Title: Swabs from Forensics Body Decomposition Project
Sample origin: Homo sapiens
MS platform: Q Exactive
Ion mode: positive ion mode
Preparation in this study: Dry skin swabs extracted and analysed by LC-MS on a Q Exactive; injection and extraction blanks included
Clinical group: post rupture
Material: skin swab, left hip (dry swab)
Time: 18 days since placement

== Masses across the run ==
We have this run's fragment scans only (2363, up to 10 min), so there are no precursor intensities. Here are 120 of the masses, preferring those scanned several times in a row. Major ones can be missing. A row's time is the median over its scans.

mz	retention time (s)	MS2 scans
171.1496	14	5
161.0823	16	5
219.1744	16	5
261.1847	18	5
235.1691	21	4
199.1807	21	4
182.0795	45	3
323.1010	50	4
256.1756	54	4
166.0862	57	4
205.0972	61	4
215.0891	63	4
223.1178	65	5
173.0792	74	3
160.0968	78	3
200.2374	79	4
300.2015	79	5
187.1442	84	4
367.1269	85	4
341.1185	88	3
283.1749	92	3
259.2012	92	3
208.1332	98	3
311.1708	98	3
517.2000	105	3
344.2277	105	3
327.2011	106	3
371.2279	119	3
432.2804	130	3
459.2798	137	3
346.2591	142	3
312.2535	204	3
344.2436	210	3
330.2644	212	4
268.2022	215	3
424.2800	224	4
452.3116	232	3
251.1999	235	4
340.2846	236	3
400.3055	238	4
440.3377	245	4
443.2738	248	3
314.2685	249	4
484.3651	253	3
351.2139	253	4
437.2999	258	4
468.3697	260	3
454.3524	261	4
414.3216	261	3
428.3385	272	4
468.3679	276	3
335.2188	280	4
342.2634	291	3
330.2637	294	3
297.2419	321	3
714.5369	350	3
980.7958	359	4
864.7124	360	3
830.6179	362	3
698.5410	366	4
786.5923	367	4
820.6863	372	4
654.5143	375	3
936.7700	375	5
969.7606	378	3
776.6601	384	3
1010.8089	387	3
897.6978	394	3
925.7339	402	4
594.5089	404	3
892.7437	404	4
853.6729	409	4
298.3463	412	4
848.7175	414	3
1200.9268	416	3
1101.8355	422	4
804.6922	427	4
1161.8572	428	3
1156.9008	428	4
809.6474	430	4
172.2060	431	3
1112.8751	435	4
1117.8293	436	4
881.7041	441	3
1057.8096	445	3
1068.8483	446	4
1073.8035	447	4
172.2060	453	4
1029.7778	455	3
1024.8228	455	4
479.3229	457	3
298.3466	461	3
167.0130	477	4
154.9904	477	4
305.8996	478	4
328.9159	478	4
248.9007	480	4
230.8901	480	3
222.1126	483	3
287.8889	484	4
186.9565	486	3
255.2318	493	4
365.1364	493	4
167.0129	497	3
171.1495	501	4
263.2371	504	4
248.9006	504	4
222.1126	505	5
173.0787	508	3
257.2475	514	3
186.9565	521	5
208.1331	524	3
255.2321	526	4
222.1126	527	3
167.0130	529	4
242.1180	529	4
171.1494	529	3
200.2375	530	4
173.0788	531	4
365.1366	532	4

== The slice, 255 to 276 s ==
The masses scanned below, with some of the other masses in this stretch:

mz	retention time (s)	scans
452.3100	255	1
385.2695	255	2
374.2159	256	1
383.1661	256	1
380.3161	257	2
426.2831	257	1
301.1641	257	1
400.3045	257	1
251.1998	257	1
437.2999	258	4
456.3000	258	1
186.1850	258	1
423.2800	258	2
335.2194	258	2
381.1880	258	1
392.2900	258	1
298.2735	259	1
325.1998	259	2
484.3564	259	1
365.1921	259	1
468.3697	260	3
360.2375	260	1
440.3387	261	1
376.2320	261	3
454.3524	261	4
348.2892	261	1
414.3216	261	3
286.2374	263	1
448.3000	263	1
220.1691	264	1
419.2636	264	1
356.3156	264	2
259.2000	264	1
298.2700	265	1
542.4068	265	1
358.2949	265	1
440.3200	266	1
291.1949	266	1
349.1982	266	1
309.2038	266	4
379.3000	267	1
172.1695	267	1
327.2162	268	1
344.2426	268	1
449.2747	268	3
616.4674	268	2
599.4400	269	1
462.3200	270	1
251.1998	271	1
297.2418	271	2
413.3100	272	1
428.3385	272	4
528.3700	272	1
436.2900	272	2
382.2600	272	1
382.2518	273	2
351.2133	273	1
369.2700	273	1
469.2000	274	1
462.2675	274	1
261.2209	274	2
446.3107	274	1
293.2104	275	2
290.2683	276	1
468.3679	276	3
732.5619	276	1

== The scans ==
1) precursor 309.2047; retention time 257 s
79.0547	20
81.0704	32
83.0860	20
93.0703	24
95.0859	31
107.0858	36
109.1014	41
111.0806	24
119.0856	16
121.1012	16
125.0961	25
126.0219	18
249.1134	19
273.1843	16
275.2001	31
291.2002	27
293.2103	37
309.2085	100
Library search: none. No confident formula. Losses from the precursor: 2 H2O to 273.1843. Low-mass fragments fit 121.1012 C9H13+, 119.0856 C9H11+, 111.0806 C7H11O+, 109.1014 C8H13+, 107.0858 C8H11+, 95.0859 C7H11+, 93.0703 C7H9+, 83.0860 C6H11+, 81.0704 C6H9+, 79.0547 C6H7+.

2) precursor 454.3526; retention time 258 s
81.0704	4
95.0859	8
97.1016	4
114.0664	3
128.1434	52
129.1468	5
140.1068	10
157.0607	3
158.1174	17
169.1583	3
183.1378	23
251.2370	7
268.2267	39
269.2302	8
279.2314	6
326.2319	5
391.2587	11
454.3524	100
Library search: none. Tentative formulas, best first: C26H48NO5+, score 0.84. If C26H48NO5+: assigned ions: 326.2319 C18H32NO4+, 279.2314 C18H31O2+, 268.2267 C16H30NO2+, 251.2370 C17H31O+, 183.1378 C11H19O2+, 169.1583 C11H21O+, 158.1174 C8H16NO2+, 140.1068 C8H14NO+, 128.1434 C8H18N+, 97.1016 C7H13+, 95.0859 C7H11+, 81.0704 C6H9+.

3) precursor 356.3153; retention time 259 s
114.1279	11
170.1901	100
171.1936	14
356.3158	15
Ion formula probably C21H42NO3+.
Fragment ions: m/z 114.1279 C7H16N+; m/z 170.1901 C11H24N+; m/z 356.3158 precursor

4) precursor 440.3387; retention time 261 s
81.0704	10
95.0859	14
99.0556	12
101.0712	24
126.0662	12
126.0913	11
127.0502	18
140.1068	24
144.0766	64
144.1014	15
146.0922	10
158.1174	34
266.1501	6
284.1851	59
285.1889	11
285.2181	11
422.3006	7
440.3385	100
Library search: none. No confident formula. Low-mass fragments fit 146.0922 C5H12N3O2+, 144.0766 C5H10N3O2+, 127.0502 C5H7N2O2+, 126.0662 C5H8N3O+, 101.0712 C4H9N2O+, 99.0556 C4H7N2O+, 95.0859 C7H11+, 81.0704 C6H9+.

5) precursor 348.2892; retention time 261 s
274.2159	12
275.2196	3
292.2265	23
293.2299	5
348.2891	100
Ion formula C22H38NO2+; adduct and structure open.
Fragment ions: m/z 274.2159 C18H28NO+; m/z 292.2265 C18H30NO2+; m/z 348.2891 precursor

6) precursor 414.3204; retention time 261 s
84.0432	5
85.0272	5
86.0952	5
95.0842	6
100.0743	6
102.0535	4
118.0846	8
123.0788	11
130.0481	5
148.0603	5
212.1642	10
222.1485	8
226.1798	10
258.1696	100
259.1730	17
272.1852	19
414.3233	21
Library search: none. Tentative formulas, best first: C23H44NO5+, score 0.78. The first would be C23H43NO5 as [M+H]+. If C23H44NO5+: assigned product ions: 272.1852 C14H26NO4+, 258.1696 C13H24NO4+, 226.1798 C13H24NO2+, 222.1485 C13H20NO2+, 212.1642 C12H22NO2+, 148.0603 C5H10NO4+.

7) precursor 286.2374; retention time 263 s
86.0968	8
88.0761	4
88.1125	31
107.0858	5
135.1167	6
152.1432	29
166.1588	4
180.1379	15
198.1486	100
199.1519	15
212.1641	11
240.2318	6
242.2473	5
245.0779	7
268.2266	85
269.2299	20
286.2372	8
C16H32NO3+; most likely C16H31NO3 as [M+H]+. No structure assigned.
Fragment ions: m/z 86.0968 C5H12N+; m/z 88.0761 C4H10NO+; m/z 88.1125 C5H14N+; m/z 107.0858 C8H11+; m/z 135.1167 C10H15+; m/z 152.1432 C10H18N+; m/z 166.1588 C11H20N+; m/z 198.1486 C11H20NO2+; m/z 212.1641 C12H22NO2+; m/z 240.2318 C15H30NO+; m/z 242.2473 C15H32NO+; m/z 268.2266 C16H30NO2+; m/z 286.2372 precursor
Candidates for C16H31NO3 [M+H]+, with the chance of each: CCCCCNC(=O)CCCCCCCCCC(=O)O (in silico) 0.06; CCC(C)CNC(=O)CCCCCCCCCC(=O)O (in silico) 0.04; something else 0.90

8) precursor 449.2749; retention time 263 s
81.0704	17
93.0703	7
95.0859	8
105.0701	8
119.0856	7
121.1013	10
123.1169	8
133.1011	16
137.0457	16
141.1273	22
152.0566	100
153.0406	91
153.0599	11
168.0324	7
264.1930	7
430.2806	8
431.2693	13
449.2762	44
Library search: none. No confident formula. Low-mass fragments fit 123.1169 C9H15+, 121.1013 C9H13+, 119.0856 C9H11+, 105.0701 C8H9+, 95.0859 C7H11+, 93.0703 C7H9+, 81.0704 C6H9+.

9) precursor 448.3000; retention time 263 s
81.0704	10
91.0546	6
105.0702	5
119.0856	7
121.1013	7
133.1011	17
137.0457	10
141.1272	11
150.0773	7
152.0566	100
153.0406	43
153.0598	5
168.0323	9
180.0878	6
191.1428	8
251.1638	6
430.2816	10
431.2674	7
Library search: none. No confident formula. Low-mass fragments fit 121.1013 C9H13+, 119.0856 C9H11+, 91.0546 C7H7+, 81.0704 C6H9+.

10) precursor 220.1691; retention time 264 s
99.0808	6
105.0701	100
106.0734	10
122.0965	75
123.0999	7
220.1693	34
C14H22NO+; most likely C14H21NO as [M+H]+. No structure assigned. Class: Fatty Acyls.
Fragment ions: m/z 99.0808 C6H11O+; m/z 105.0701 C8H9+; m/z 122.0965 C8H12N+; m/z 220.1693 precursor
Candidates for C14H21NO [M+H]+, with the chance of each: Phenylethylamide 219.2, CCCCCC(=O)NCCc1ccccc1 0.13; something else 0.87

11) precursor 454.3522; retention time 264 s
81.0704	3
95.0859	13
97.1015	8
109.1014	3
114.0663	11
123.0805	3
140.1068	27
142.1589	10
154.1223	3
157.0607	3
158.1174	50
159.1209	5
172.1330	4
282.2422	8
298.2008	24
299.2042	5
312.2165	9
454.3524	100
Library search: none. Tentative formulas, best first: C26H48NO5+, score 0.84. If C26H48NO5+: fragment formulas: 312.2165 C17H30NO4+, 298.2008 C16H28NO4+, 282.2422 C17H32NO2+, 172.1330 C9H18NO2+, 158.1174 C8H16NO2+, 154.1223 C9H16NO+, 142.1589 C9H20N+, 140.1068 C8H14NO+, 123.0805 C8H11O+, 109.1014 C8H13+, 97.1015 C7H13+, 95.0859 C7H11+, 81.0704 C6H9+.

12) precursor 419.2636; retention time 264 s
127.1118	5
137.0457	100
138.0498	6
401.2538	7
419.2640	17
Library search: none. Tentative formulas, best first: C22H35N4O4+, score 0.37.

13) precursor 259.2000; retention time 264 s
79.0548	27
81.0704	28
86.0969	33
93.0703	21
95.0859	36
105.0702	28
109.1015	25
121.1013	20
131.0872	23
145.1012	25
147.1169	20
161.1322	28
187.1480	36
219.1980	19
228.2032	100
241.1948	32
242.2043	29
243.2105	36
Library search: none. No confident formula. Low-mass fragments fit 109.1015 C8H13+.

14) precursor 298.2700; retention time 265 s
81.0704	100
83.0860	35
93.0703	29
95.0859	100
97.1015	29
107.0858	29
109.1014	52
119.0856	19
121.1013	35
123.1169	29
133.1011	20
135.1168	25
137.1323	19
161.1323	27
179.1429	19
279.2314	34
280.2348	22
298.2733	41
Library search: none. No confident formula. Low-mass fragments fit 97.1015 C7H13+, 95.0859 C7H11+, 93.0703 C7H9+, 83.0860 C6H11+, 81.0704 C6H9+.

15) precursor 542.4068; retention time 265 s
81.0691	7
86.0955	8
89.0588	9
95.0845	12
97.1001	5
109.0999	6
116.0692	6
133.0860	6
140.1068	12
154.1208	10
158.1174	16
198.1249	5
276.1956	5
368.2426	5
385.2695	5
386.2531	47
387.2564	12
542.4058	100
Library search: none. No confident formula.

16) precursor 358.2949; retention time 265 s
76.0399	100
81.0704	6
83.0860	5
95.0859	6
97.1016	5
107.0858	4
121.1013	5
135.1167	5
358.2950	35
Ion formula C20H40NO4+; adduct and structure open. Class: Carboxylic acids and derivatives.
Fragment ions: m/z 76.0399 C2H6NO2+; m/z 81.0704 C6H9+; m/z 83.0860 C6H11+; m/z 95.0859 C7H11+; m/z 97.1016 C7H13+; m/z 107.0858 C8H11+; m/z 121.1013 C9H13+; m/z 135.1167 C10H15+; m/z 358.2950 precursor

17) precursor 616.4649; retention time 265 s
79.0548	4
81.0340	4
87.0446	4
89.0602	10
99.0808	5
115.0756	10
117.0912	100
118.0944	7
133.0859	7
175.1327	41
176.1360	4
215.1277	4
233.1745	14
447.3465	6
Likely PPG (10), CC(O)COC(C)COC(C)COC(C)COC(C)COC(C)COC(C)COC(C)COC(C)COC(C)CO or a close isomer (C30H62O11, [M+NH4]+). Class: Organooxygen compounds.
Fragment ions: m/z 79.0548 C6H7+; m/z 81.0340 C5H5O+; m/z 87.0446 C4H7O2+; m/z 89.0602 C4H9O2+; m/z 99.0808 C6H11O+; m/z 115.0756 C6H11O2+; m/z 117.0912 C6H13O2+; m/z 175.1327 C9H19O3+; m/z 215.1277 C11H19O4+; m/z 233.1745 C12H25O4+
Candidates for C30H62O11 [M+NH4]+, with the chance of each: PPG (10), CC(O)COC(C)COC(C)COC(C)COC(C)COC(C)COC(C)COC(C)COC(C)COC(C)CO 0.46; CC(O)COC(C)COC(C)COC(C)COC(C)COCC(C)OCC(C)OCC(C)OCC(C)OCC(C)O 0.05; something else 0.49

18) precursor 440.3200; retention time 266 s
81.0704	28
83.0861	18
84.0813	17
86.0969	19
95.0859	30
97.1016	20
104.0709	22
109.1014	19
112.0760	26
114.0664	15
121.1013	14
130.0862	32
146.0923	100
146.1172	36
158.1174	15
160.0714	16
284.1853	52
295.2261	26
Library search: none. No confident formula. Low-mass fragments fit 146.0923 C5H12N3O2+, 121.1013 C9H13+, 114.0664 C4H8N3O+, 112.0760 C6H10NO+, 109.1014 C8H13+, 104.0709 C4H10NO2+, 97.1016 C7H13+, 95.0859 C7H11+, 86.0969 C5H12N+, 84.0813 C5H10N+, 83.0861 C6H11+, 81.0704 C6H9+.

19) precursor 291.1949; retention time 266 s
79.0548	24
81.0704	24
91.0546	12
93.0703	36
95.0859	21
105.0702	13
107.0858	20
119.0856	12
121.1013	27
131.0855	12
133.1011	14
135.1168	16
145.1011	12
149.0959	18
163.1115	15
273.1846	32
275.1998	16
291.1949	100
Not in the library, but it fragments like 8-[3-oxo-2-[(E)-pent-2-enyl]cyclopenten-1-yl]octanoic acid (CCC=CCC1=C(CCCCCCCC(=O)O)CCC1=O) offset by -2.0157 = -H2. Formula C18H26O3, [M+H]+. Probably two fewer hydrogens (one more ring or double bond); the site is not known. Treat the relationship as a lead only.
Fragment ions: m/z 79.0548 C6H7+; m/z 81.0704 C6H9+; m/z 91.0546 C7H7+; m/z 93.0703 C7H9+; m/z 95.0859 C7H11+; m/z 105.0702 C8H9+; m/z 107.0858 C8H11+; m/z 119.0856 C9H11+; m/z 121.1013 C9H13+; m/z 131.0855 C10H11+; m/z 135.1168 C10H15+; m/z 145.1011 C11H13+; m/z 149.0959 C10H13O+; m/z 163.1115 C11H15O+; m/z 273.1846 C18H25O2+; m/z 291.1949 precursor

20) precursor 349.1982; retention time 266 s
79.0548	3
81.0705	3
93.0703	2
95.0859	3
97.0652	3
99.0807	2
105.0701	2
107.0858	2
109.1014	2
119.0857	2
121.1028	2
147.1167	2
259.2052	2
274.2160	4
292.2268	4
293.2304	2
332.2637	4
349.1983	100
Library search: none. No confident formula. Low-mass fragments fit 147.1167 C11H15+, 119.0857 C9H11+, 109.1014 C8H13+, 107.0858 C8H11+, 105.0701 C8H9+, 99.0807 C6H11O+, 97.0652 C6H9O+, 95.0859 C7H11+, 93.0703 C7H9+, 81.0705 C6H9+, 79.0548 C6H7+.

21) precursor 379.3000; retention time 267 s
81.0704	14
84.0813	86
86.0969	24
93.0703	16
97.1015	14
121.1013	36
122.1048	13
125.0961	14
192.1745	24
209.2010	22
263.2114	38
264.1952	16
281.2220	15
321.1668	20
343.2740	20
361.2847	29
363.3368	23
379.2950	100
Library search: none. No confident formula. Low-mass fragments fit 121.1013 C9H13+, 97.1015 C7H13+, 93.0703 C7H9+, 86.0969 C5H12N+, 84.0813 C5H10N+, 81.0704 C6H9+.

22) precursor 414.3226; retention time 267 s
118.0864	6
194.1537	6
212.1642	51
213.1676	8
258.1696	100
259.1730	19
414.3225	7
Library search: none. Tentative formulas, best first: C23H44NO5+, score 0.41. Low-mass fragments fit 118.0864 C5H12NO2+.

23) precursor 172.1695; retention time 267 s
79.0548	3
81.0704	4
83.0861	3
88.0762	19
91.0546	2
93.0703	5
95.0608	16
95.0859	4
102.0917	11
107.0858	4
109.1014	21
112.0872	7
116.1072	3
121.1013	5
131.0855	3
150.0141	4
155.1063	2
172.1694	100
C10H22NO+; most likely C10H21NO as [M+H]+. No structure assigned.
Fragment ions: m/z 79.0548 C6H7+; m/z 81.0704 C6H9+; m/z 83.0861 C6H11+; m/z 88.0762 C4H10NO+; m/z 93.0703 C7H9+; m/z 95.0859 C7H11+; m/z 102.0917 C5H12NO+; m/z 109.1014 C8H13+; m/z 116.1072 C6H14NO+; m/z 172.1694 precursor
Candidates for C10H21NO [M+H]+, with the chance of each: Decanamide, CCCCCCCCCC(N)=O 0.21; 2,7-dimethyloctanamide, CC(C)CCCCC(C)C(N)=O 0.03; something else 0.76

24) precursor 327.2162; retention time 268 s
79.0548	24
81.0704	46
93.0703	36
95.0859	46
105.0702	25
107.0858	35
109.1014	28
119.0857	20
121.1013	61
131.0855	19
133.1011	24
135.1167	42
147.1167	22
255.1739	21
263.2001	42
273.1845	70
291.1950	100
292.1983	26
C18H31O5+; most likely C18H30O5 as [M+H]+. No structure assigned.
Fragment ions: m/z 79.0548 C6H7+; m/z 81.0704 C6H9+; m/z 93.0703 C7H9+; m/z 95.0859 C7H11+; m/z 105.0702 C8H9+; m/z 107.0858 C8H11+; m/z 109.1014 C8H13+; m/z 119.0857 C9H11+; m/z 121.1013 C9H13+; m/z 131.0855 C10H11+; m/z 135.1167 C10H15+; m/z 147.1167 C11H15+; m/z 255.1739 C18H23O+; m/z 263.2001 C17H27O2+; m/z 273.1845 C18H25O2+; m/z 291.1950 C18H27O3+

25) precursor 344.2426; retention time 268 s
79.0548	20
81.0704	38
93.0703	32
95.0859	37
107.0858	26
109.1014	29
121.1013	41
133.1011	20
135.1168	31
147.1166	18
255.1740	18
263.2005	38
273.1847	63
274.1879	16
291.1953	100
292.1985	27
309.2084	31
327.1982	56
Appears at about the same time as scan 24, and together they fit one molecule, C18H30O5, as [M+H]+ there and [M+NH4]+ here. The ion is then C18H34NO5+.
Fragment ions: m/z 79.0548 C6H7+; m/z 81.0704 C6H9+; m/z 93.0703 C7H9+; m/z 95.0859 C7H11+; m/z 107.0858 C8H11+; m/z 109.1014 C8H13+; m/z 121.1013 C9H13+; m/z 135.1168 C10H15+; m/z 147.1166 C11H15+; m/z 255.1740 C18H23O+; m/z 263.2005 C17H27O2+; m/z 273.1847 C18H25O2+; m/z 291.1953 C18H27O3+

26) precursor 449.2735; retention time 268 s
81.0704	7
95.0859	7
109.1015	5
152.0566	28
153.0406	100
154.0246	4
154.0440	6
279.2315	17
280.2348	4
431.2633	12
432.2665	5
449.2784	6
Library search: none. No confident formula. Losses from the precursor: H2O to 431.2633. Low-mass fragments fit 95.0859 C7H11+, 81.0704 C6H9+.

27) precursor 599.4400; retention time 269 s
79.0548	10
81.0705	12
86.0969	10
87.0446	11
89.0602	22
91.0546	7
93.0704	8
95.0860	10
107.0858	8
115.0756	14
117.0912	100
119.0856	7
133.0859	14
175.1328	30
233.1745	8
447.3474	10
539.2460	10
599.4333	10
Comes out with scan 17, and the two masses fit one molecule, C30H62O11, as [M+NH4]+ there and [M+H]+ here. Without that clue: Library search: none. No confident formula. Low-mass fragments fit 119.0856 C9H11+, 117.0912 C6H13O2+, 115.0756 C6H11O2+, 107.0858 C8H11+, 95.0860 C7H11+, 93.0704 C7H9+, 91.0546 C7H7+, 89.0602 C4H9O2+, 87.0446 C4H7O2+, 86.0969 C5H12N+, 81.0705 C6H9+, 79.0548 C6H7+.

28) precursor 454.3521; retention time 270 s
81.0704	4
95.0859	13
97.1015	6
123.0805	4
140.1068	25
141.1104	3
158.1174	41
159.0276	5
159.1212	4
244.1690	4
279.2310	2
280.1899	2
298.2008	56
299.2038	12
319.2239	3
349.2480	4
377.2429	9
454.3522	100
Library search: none. Tentative formulas, best first: C26H48NO5+, score 0.83. If C26H48NO5+: fragment formulas: 298.2008 C16H28NO4+, 280.1899 C16H26NO3+, 279.2310 C18H31O2+, 244.1690 C16H22NO+, 158.1174 C8H16NO2+, 140.1068 C8H14NO+, 123.0805 C8H11O+, 97.1015 C7H13+, 95.0859 C7H11+, 81.0704 C6H9+.

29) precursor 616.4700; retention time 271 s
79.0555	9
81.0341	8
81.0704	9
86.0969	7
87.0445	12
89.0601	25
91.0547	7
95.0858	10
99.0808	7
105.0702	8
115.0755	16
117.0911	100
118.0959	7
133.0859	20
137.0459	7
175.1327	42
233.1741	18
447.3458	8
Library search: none. No confident formula. Low-mass fragments fit 117.0911 C6H13O2+, 115.0755 C6H11O2+, 105.0702 C8H9+, 99.0808 C6H11O+, 95.0858 C7H11+, 91.0547 C7H7+, 89.0601 C4H9O2+, 87.0445 C4H7O2+, 86.0969 C5H12N+, 81.0704 C6H9+, 81.0341 C5H5O+.

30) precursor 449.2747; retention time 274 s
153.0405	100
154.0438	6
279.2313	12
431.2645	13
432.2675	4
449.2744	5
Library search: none. Tentative formulas, best first: C23H37N4O5+, score 0.58. The first would be C23H36N4O5 as [M+H]+. If C23H37N4O5+: peaks explained: 431.2645 C23H35N4O4+, 279.2313 C18H31O2+, 153.0405 C5H5N4O2+. Losses from the precursor: H2O to 431.2645.

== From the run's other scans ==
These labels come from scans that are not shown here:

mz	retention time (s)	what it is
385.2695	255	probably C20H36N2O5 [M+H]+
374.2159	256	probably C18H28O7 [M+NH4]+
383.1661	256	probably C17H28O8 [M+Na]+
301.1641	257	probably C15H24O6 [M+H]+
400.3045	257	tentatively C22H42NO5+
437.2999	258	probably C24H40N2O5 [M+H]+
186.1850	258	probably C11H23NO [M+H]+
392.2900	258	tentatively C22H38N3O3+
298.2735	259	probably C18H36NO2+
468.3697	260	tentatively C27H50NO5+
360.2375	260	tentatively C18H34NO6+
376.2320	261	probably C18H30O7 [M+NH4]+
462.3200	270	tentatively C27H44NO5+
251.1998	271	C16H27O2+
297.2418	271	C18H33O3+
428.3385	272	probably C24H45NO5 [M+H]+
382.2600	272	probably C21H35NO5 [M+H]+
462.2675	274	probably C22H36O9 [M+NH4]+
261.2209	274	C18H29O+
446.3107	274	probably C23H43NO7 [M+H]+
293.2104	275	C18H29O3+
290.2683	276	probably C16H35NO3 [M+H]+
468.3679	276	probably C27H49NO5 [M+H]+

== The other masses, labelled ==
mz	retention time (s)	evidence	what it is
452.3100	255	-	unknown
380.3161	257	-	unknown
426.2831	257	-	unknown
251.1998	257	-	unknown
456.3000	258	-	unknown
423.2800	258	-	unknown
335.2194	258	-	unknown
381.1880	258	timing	probably [M+Na]+ of the molecule that gives 376.2320 (C18H30O7)
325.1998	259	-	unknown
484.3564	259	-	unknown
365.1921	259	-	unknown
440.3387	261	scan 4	unknown
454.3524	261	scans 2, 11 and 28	unknown
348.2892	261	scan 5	C22H38NO2+
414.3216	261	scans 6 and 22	unknown
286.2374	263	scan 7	probably C16H31NO3 [M+H]+
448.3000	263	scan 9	unknown
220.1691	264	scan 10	probably C14H21NO [M+H]+
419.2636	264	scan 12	unknown
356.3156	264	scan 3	tentatively C21H42NO3+
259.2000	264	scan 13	unknown
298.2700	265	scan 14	unknown
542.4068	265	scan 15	unknown
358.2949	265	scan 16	C20H40NO4+
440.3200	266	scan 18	unknown
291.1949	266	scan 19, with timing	probably [M+H-2H2O]+ of the molecule that gives 327.2162 (C18H30O5)
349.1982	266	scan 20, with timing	probably [M+Na]+ of the molecule that gives 327.2162 (C18H30O5)
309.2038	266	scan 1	unknown
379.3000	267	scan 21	unknown
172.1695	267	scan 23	probably C10H21NO [M+H]+
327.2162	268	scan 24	probably C18H30O5 [M+H]+
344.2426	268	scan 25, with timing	probably [M+NH4]+ of the molecule that gives 327.2162 (C18H30O5)
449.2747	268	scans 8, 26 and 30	unknown
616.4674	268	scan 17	likely PPG (10) or an isomer, C30H62O11 [M+NH4]+, usually a lab contaminant
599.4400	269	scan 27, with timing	probably [M+H]+ of the molecule that gives 616.4674 (likely PPG (10) or an isomer), usually a lab contaminant
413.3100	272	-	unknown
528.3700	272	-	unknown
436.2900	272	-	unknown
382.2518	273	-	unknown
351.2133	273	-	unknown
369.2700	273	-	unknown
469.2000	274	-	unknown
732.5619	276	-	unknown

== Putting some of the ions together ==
- At 261 s, 2 masses probably come from one molecule, C18H30O7: 376.2320 [M+NH4]+ and 381.1880 [M+Na]+.
- At 268 s, 4 masses probably come from one molecule, C18H30O5: 327.2162 [M+H]+, 349.1982 [M+Na]+, 344.2426 [M+NH4]+ and 291.1949 [M+H-2H2O]+.
- At 268 s, 2 masses probably come from one molecule, likely PPG (10) or an isomer (C30H62O11), usually a lab contaminant: 616.4674 [M+NH4]+ and 599.4400 [M+H]+.